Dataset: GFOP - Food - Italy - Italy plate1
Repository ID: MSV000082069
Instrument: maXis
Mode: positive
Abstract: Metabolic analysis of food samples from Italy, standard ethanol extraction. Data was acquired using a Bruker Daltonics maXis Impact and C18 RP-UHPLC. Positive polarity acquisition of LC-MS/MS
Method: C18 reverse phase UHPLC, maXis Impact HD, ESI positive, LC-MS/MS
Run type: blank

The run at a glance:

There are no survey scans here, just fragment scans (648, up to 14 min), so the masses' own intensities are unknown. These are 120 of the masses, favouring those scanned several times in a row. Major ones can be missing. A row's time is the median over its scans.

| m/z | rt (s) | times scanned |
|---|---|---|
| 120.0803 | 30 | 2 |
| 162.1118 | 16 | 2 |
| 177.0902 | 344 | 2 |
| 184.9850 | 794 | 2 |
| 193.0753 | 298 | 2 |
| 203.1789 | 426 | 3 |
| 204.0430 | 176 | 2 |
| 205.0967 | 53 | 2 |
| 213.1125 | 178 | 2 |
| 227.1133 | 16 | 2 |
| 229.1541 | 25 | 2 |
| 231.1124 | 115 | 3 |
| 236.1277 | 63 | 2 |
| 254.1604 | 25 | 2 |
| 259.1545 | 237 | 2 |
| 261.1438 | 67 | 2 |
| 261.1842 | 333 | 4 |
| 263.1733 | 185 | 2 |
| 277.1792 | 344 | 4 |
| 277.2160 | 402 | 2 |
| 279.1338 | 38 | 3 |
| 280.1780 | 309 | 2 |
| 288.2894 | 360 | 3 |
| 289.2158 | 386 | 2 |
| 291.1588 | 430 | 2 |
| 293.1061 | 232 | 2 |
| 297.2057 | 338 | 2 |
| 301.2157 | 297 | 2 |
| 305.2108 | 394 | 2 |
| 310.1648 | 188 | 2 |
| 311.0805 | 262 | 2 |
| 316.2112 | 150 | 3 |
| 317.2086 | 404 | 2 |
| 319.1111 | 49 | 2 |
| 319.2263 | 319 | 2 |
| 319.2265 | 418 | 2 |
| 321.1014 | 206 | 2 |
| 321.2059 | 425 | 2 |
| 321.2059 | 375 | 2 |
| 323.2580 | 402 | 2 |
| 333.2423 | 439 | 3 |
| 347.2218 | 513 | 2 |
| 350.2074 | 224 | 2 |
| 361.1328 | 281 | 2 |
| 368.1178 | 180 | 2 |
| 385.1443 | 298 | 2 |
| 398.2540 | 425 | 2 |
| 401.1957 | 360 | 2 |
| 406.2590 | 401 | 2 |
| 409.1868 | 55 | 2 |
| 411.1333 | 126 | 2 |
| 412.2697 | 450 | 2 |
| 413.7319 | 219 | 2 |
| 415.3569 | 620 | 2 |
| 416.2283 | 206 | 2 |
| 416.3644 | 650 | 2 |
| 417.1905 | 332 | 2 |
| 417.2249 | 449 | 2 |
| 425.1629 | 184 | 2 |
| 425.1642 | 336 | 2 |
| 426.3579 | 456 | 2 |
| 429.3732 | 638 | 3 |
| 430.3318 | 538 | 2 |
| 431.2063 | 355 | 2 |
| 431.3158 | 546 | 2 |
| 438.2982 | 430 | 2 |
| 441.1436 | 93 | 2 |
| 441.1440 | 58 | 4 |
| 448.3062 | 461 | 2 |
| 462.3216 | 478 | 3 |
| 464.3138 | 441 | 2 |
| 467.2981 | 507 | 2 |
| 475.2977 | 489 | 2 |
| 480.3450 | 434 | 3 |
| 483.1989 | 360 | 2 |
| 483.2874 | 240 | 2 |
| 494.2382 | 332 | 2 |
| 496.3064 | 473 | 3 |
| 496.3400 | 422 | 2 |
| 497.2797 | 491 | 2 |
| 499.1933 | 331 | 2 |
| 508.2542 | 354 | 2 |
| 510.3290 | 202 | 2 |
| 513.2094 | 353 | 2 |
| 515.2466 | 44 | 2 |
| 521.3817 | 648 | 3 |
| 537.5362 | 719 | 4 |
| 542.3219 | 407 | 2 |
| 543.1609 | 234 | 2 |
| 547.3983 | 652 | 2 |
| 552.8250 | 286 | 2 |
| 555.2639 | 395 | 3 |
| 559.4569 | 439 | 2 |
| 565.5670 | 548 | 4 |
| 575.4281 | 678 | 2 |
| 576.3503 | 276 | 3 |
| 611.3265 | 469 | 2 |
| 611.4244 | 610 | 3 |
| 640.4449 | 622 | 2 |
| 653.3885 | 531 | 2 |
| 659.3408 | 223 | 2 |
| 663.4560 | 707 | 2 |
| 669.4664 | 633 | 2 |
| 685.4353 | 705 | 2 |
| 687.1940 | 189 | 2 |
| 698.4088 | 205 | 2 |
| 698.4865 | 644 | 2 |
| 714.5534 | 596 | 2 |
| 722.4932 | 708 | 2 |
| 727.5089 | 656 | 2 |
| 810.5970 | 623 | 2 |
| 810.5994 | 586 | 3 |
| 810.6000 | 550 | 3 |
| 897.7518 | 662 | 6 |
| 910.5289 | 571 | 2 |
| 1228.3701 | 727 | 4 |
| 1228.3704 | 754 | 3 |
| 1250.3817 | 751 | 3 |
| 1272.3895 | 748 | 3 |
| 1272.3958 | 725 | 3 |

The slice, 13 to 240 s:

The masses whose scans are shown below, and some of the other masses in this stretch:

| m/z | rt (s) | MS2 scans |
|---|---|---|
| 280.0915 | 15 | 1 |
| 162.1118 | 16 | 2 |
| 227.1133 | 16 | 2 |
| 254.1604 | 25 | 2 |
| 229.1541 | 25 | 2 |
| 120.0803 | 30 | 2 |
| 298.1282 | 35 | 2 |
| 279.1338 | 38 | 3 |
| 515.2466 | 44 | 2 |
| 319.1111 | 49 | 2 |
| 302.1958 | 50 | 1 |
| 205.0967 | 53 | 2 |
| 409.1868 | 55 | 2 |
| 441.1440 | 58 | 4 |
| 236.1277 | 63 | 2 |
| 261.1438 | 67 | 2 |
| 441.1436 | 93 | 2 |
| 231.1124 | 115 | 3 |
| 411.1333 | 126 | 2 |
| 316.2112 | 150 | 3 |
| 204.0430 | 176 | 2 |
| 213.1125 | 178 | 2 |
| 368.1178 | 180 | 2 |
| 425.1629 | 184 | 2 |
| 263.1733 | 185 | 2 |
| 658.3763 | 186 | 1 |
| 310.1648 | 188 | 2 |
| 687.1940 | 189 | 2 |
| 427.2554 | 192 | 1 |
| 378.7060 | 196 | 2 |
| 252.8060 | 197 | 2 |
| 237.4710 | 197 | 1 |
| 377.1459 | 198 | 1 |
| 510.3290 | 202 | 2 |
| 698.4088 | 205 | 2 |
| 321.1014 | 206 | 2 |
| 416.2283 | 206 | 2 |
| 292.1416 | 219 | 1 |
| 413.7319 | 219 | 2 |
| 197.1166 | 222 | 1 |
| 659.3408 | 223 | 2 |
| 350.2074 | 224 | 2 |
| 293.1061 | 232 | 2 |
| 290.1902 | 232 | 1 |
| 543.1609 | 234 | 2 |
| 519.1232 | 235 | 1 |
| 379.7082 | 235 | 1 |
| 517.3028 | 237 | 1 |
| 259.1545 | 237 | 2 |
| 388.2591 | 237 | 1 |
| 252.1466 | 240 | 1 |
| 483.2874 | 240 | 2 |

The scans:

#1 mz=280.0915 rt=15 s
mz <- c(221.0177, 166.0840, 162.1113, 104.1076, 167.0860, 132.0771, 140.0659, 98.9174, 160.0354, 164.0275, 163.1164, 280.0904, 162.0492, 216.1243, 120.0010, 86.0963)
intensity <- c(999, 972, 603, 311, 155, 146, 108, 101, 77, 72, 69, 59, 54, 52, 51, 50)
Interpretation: [M+Na]+ of C8H20NO6P, probably Glycero-3-phosphocholine, C[N+](C)(C)CCOP(=O)([O-])OCC(O)CO. Likely class: Glycerophospholipids.
Peak assignments: 280.0904 = precursor; 221.0177 = C5H11NaO6P+ (C3H9N lost); 162.1113 = C7H16NO3+ (CH4NaO3P lost); 104.1076 = C5H14NO+ choline; 86.0963 = C5H12N+ (C3H8NaO6P lost)
Candidates for C8H20NO6P [M+Na]+, with the chance of each: Glycero-3-phosphocholine, C[N+](C)(C)CCOP(=O)([O-])OCC(O)CO: 0.80; beta-glycerylphosphocholine, C[N+](C)(C)CCOP(=O)([O-])OC(CO)CO: 0.07; something else: 0.13

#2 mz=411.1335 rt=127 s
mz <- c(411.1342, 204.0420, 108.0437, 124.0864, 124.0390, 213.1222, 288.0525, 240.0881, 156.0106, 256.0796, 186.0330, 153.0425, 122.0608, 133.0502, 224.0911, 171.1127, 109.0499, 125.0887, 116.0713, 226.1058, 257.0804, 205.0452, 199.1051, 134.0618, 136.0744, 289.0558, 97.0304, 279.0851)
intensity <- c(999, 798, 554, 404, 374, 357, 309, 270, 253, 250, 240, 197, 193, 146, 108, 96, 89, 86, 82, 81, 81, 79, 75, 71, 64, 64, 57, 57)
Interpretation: Ion C17H23N4O6S+, likely [M+H]+ of C17H22N4O6S; structure open.
Peak assignments: 411.1342 = precursor; 288.0525 = C11H14NO6S+ (C6H9N3 lost); 226.1058 = C11H16NO4+ (C6H7N3O2S lost); 224.0911 = C11H14NO4+ (C6H9N3O2S lost); 213.1222 = C10H17N2O3+ (C7H6N2O3S lost); 204.0420 = C6H10N3O3S+; 171.1127 = C8H15N2O2+; 156.0106 = C6H6NO2S+; 136.0744 = C8H10NO+; 124.0864 = C6H10N3+; 124.0390 = C6H6NO2+; 122.0608 = C7H8NO+; 116.0713 = C5H10NO2+; 108.0437 = C6H6NO+
Candidates for C17H22N4O6S [M+H]+, with the chance of each: Cc1cc(C)nc(NS(=O)(=O)c2ccc(NC3OCC(O)C(O)C3O)cc2)n1 (in silico): 0.16; Cc1cc(C)nc(NS(=O)(=O)c2ccc(NC3OC(CO)C(O)C3O)cc2)n1 (in silico): 0.04; something else: 0.80

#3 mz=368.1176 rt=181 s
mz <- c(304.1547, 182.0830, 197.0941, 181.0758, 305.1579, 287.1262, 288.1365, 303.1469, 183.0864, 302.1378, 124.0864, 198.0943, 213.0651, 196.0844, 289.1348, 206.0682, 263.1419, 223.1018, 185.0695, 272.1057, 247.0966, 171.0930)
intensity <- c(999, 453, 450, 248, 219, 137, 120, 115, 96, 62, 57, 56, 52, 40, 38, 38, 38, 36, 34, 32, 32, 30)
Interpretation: No confident formula. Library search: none.

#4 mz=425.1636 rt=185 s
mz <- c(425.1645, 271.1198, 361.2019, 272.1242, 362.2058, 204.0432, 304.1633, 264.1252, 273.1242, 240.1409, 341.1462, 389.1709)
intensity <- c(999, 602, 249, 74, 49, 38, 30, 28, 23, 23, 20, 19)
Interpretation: Tentative formulas, best first: C22H25N4O3S+, score 0.28. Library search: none.

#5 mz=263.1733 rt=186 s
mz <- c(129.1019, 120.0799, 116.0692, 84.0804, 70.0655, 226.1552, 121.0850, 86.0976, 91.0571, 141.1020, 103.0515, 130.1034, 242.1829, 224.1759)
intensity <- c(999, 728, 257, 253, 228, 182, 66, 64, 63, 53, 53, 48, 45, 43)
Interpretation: Low-mass fragments fit 120.0799 C8H10N+, 116.0692 C5H10NO2+, 84.0804 C5H10N+, 70.0655 C4H8N+. Often a marker: 120.0799 (phenylalanine immonium), 84.0804 (lysine or pipecolate immonium), 70.0655 (proline immonium); isomers are possible. Tentative formulas, best first: C15H23N2O2+, score 0.35. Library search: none.

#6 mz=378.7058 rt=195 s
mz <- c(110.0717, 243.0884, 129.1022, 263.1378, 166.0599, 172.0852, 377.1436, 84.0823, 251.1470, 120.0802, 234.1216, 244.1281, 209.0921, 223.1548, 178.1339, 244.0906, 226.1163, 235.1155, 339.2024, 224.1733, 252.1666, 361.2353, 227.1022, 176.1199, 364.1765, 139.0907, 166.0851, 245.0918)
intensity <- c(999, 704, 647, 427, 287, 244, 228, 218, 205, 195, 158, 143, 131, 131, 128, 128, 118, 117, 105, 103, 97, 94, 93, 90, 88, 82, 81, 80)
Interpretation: Low-mass fragments fit 120.0802 C8H10N+. Often a marker: 120.0802 (phenylalanine immonium); isomers are possible. No confident formula. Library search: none.

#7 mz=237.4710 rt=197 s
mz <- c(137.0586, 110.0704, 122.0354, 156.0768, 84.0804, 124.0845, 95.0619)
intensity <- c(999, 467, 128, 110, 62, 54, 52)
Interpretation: No confident formula. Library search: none.

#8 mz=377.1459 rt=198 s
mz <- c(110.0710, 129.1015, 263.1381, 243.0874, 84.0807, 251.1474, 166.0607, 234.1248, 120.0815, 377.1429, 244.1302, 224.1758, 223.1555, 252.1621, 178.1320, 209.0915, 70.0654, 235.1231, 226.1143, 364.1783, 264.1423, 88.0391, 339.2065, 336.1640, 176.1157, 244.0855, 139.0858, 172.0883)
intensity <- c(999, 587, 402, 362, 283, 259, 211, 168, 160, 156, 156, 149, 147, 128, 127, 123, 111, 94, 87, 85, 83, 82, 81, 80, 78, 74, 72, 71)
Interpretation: Likely Riboflavin, Cc1cc2nc3c(=O)[nH]c(=O)nc-3n(CC(O)C(O)C(O)CO)c2cc1C or a close isomer (C17H20N4O6, [M+H]+). Likely class: Pteridines and derivatives.
Peak assignments: 377.1429 = precursor; 263.1381 = C14H19N2O3+ (C3H2N2O3 lost); 244.0855 = C16H10N3+; 243.0874 = C12H11N4O2+ (C5H10O4 lost); 235.1231 = C16H15N2+ (CH6N2O6 lost); 234.1248 = C14H18O3+•; 209.0915 = C10H13N2O3+ (C7H8N2O3 lost); 166.0607 = C7H8N3O2+; 139.0858 = C7H11N2O+; 129.1015 = C6H13N2O+; 110.0710 = C5H8N3+; 88.0391 = C3H6NO2+; 84.0807 = C5H10N+; 70.0654 = C4H8N+
Candidates for C17H20N4O6 [M+H]+, with the chance of each: Riboflavin, Cc1cc2nc3c(=O)[nH]c(=O)nc-3n(CC(O)C(O)C(O)CO)c2cc1C: 0.41; Cc1cc2nc3[nH]c(=O)n(CC(O)C(O)C(O)CO)c(=O)c3nc2cc1C: 0.13; Cc1cc2nc(-c3nnco3)c(=O)n(CC(O)C(O)C(O)CO)c2cc1C: 0.08; Cc1cccc2c1nc1c(=O)n(C)c(=O)nc-1n2CC(O)C(O)C(O)CO: 0.07; Cc1ccc2c(nc3c(=O)[nH]c(=O)nc-3n2CC(O)C(O)C(O)CO)c1C: 0.04; something else: 0.27

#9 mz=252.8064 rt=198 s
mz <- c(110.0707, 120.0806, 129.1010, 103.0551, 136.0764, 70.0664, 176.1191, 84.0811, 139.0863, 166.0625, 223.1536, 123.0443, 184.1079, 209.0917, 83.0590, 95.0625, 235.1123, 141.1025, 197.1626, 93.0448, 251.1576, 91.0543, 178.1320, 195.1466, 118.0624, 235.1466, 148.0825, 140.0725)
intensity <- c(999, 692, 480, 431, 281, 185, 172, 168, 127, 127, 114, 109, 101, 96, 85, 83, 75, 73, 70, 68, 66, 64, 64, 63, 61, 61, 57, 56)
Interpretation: No confident formula. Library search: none.

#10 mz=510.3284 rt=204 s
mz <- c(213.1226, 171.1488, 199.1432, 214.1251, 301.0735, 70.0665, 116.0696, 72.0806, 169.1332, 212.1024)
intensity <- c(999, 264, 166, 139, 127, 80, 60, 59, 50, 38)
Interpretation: Likely CC(C)C(N)C(=O)NC(C(=O)NC(C(=O)N1CCCC1C(=O)N1CCCC1C(=O)O)C(C)C)C(C)C or a close isomer (C25H43N5O6, [M+H]+). Likely class: Polypeptides.
Peak assignments: 213.1226 = C10H17N2O3+; 199.1432 = C10H19N2O2+; 171.1488 = C9H19N2O+; 169.1332 = C9H17N2O+; 116.0696 = C5H10NO2+; 72.0806 = C4H10N+

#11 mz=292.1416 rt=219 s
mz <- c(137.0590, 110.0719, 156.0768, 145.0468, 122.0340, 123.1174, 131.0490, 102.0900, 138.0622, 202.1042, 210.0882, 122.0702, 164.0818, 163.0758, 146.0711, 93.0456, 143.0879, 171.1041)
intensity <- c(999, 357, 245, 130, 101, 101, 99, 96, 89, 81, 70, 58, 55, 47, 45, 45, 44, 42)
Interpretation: Low-mass fragments fit 123.1174 C9H15+, 122.0340 C5H4N3O+. Tentative formulas, best first: C13H18N5O3+, score 0.16. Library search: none.

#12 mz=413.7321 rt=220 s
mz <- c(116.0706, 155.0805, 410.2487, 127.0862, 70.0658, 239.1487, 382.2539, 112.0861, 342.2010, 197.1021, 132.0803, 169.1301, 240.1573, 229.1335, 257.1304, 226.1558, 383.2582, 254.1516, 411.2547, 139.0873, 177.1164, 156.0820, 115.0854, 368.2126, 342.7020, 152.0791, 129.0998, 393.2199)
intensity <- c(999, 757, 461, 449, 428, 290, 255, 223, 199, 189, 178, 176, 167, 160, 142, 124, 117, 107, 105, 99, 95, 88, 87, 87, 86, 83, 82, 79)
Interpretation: Low-mass fragments fit 132.0803 C9H10N+, 116.0706 C5H10NO2+, 115.0854 C5H11N2O+, 112.0861 C5H10N3+, 70.0658 C4H8N+. Often a marker: 70.0658 (proline immonium); isomers are possible. No confident formula. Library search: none.

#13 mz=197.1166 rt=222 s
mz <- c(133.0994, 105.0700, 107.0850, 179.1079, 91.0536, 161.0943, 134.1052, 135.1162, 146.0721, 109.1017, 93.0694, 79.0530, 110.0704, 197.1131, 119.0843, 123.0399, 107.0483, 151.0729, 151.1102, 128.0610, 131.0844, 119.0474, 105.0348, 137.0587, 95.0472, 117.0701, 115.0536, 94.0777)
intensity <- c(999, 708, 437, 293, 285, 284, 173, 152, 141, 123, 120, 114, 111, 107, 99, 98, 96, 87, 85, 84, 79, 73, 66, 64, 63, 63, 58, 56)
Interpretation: [M+H]+ of C11H16O3, probably Loliolide, CC1(C)CC(O)CC2(C)OC(=O)C=C12.
Peak assignments: 151.1102 = C10H15O+ (CH2O2 lost); 146.0721 = C10H10O+•; 137.0587 = C8H9O2+ (C3H8O lost); 135.1162 = C10H15+ (CH2O3 lost); 131.0844 = C10H11+; 119.0843 = C9H11+ (C2H6O3 lost); 117.0701 = C9H9+; 115.0536 = C9H7+; 109.1017 = C8H13+ (C3H4O3 lost); 107.0850 = C8H11+ (C3H6O3 lost); 107.0483 = C7H7O+ (C4H10O2 lost); 105.0700 = C8H9+ (C3H8O3 lost); 93.0694 = C7H9+ (C4H8O3 lost); 91.0536 = C7H7+ (C4H10O3 lost); 79.0530 = C6H7+ (C5H10O3 lost)
Candidates for C11H16O3 [M+H]+, with the chance of each: Loliolide, CC1(C)CC(O)CC2(C)OC(=O)C=C12: 0.87; something else: 0.13

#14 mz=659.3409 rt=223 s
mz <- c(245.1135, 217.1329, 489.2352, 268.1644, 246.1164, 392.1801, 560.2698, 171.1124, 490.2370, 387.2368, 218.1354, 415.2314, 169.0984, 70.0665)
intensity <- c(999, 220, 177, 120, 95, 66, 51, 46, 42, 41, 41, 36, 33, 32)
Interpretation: Likely CC(NC(=O)C(N)C(C)C)C(=O)N1CCCC1C(=O)NC(Cc1ccccc1)C(=O)N1CCCC1C(=O)NC(CCC(=O)O)C(=O)O or a close isomer (C32H46N6O9, [M+H]+). Likely class: Carboxylic acids and derivatives.
Peak assignments: 560.2698 = C27H38N5O8+ (C5H9NO lost); 392.1801 = C19H26N3O6+; 268.1644 = C13H22N3O3+; 217.1329 = C13H17N2O+; 171.1124 = C8H15N2O2+

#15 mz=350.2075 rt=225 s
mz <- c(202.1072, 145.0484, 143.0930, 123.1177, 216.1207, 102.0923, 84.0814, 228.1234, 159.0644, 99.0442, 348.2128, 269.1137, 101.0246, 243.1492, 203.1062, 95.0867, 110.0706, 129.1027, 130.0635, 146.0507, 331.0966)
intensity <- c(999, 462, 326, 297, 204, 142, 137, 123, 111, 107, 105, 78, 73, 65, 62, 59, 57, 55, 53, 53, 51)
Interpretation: Low-mass fragments fit 129.1027 C6H13N2O+, 99.0442 C5H7O2+, 84.0814 C5H10N+. Tentative formulas, best first: C18H28N3O4+, score 0.25. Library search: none.

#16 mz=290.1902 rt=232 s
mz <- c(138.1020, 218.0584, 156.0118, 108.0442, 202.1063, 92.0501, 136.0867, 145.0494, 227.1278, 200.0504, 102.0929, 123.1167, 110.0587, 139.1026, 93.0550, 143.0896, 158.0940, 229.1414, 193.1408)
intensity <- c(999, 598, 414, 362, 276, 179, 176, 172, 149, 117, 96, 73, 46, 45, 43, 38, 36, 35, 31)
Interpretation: Low-mass fragments fit 123.1167 C9H15+, 92.0501 C6H6N+. No confident formula. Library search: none.

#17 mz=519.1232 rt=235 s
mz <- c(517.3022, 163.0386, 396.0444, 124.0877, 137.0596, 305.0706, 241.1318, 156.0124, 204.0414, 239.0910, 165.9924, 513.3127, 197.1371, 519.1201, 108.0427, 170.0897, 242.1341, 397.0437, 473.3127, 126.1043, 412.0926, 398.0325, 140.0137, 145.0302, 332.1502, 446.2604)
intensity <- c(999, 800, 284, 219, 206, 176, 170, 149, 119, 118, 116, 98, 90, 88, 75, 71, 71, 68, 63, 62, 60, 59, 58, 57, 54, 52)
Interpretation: Ion C20H23N8O5S2+, likely [M+H]+ of C20H22N8O5S2; structure open. Likely class: Benzene and substituted derivatives. This scan alone may not settle the call.
Peak assignments: 519.1201 = precursor; 398.0325 = C12H12N7O5S2+ (C8H11N lost)
Candidates for C20H22N8O5S2 [M+H]+, with the chance of each: Cc1cc(C)nc(NS(=O)(=O)c2ccc(NC(=O)Nc3ccc(S(=O)(=O)N=C(N)N)cc3)cc2)n1 (in silico): 0.13; something else: 0.87

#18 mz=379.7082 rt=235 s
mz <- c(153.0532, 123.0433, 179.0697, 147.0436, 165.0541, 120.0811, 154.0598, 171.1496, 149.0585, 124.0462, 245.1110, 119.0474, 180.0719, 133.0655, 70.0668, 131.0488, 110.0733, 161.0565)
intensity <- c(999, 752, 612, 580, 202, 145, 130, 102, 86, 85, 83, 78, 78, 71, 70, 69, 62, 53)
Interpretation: Low-mass fragments fit 171.1496 C9H19N2O+, 120.0811 C8H10N+. No confident formula. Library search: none.

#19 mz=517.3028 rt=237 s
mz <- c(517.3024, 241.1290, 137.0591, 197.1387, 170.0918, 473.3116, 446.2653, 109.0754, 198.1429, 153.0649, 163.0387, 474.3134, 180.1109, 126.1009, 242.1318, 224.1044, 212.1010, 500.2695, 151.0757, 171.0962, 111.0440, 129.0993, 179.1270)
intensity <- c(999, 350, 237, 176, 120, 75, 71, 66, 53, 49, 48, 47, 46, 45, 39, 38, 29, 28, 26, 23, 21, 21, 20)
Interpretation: Mass differences fit CO2 to 473.3116. Low-mass fragments fit 109.0754 C6H9N2+. No confident formula. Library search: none.

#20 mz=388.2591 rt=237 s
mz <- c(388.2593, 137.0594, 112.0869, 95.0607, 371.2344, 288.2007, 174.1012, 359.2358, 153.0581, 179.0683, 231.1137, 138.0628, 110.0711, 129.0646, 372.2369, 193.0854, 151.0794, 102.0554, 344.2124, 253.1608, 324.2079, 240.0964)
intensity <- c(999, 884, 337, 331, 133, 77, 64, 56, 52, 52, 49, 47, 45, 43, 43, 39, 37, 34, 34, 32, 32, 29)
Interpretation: Tentative formulas, best first: C22H34N3O3+, score 0.83. The first would be C22H33N3O3 as [M+H]+. If C22H34N3O3+: fragment formulas: 231.1137 C13H15N2O2+, 193.0854 C11H13O3+, 174.1012 C10H12N3+, 137.0594 C8H9O2+, 129.0646 C5H9N2O2+, 112.0869 C5H10N3+, 110.0711 C5H8N3+, 95.0607 C5H7N2+. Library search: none.

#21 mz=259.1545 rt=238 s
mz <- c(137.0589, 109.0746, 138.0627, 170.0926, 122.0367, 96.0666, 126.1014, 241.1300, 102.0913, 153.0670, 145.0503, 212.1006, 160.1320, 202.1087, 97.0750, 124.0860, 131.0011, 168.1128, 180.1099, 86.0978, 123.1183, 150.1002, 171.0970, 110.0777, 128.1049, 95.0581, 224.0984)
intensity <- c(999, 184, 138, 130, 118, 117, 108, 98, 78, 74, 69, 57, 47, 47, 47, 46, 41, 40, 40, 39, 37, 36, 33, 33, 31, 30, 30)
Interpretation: Tentative formulas, best first: C14H19N4O+, score 0.21. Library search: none.

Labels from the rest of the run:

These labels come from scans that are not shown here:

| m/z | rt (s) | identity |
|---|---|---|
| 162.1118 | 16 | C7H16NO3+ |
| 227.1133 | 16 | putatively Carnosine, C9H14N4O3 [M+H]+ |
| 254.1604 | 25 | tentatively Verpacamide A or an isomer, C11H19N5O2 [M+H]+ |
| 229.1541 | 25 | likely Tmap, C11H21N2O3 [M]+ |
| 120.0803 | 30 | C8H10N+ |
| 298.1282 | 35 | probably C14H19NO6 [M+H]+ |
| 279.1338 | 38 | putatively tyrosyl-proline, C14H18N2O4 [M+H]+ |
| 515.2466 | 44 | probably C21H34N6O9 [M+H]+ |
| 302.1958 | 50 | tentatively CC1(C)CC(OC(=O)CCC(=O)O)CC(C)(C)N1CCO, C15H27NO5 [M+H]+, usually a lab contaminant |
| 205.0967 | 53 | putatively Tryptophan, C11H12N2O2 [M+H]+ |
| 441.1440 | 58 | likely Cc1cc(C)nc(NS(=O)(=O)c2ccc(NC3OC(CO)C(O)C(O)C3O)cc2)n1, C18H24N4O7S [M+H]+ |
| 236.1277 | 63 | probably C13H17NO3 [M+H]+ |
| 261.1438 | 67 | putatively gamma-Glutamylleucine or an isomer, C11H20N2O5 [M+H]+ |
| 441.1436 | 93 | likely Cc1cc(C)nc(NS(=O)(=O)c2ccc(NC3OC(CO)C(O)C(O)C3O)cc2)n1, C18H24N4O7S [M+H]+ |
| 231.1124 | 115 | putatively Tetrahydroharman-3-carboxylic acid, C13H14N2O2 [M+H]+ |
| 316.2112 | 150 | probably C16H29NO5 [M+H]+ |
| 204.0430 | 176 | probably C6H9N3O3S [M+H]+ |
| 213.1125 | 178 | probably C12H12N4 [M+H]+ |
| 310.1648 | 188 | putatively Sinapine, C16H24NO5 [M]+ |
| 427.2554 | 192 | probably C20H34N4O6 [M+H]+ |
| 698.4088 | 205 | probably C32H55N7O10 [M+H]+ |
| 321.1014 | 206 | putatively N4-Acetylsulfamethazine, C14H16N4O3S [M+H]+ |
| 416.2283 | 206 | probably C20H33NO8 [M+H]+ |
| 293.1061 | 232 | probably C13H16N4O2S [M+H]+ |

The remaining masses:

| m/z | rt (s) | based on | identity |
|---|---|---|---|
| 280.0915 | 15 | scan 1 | likely Glycero-3-phosphocholine, C8H20NO6P [M+Na]+ |
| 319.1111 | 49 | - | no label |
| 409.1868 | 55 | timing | probably [2M+H]+ of the molecule that gives 205.0967 (putatively Tryptophan) |
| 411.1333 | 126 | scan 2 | probably C17H22N4O6S [M+H]+ |
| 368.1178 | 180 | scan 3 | no label |
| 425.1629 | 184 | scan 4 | no label |
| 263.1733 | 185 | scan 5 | no label |
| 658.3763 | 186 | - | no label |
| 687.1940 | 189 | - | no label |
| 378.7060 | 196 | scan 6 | no label |
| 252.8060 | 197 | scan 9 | no label |
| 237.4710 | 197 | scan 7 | no label |
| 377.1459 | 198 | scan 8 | likely Riboflavin or an isomer, C17H20N4O6 [M+H]+ |
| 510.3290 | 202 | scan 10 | likely CC(C)C(N)C(=O)NC(C(=O)NC(C(=O)N1CCCC1C(=O)N1CCCC1C(=O)O)C(C)C)C(C)C or an isomer, C25H43N5O6 [M+H]+ |
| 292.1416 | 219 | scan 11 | no label |
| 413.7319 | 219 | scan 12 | no label |
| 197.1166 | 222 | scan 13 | likely Loliolide, C11H16O3 [M+H]+ |
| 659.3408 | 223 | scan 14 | likely CC(NC(=O)C(N)C(C)C)C(=O)N1CCCC1C(=O)NC(Cc1ccccc1)C(=O)N1CCCC1C(=O)NC(CCC(=O)O)C(=O)O or an isomer, C32H46N6O9 [M+H]+ |
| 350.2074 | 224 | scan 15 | no label |
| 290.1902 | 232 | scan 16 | no label |
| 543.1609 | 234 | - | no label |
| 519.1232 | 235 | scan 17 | probably C20H22N8O5S2 [M+H]+ |
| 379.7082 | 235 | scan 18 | no label |
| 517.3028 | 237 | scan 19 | no label |
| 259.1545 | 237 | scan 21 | no label |
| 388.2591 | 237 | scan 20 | no label |
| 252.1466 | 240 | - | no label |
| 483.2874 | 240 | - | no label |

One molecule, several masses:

- At 53 s, 2 masses probably come from one molecule, putatively Tryptophan (C11H12N2O2): 205.0967 [M+H]+ and 409.1868 [2M+H]+.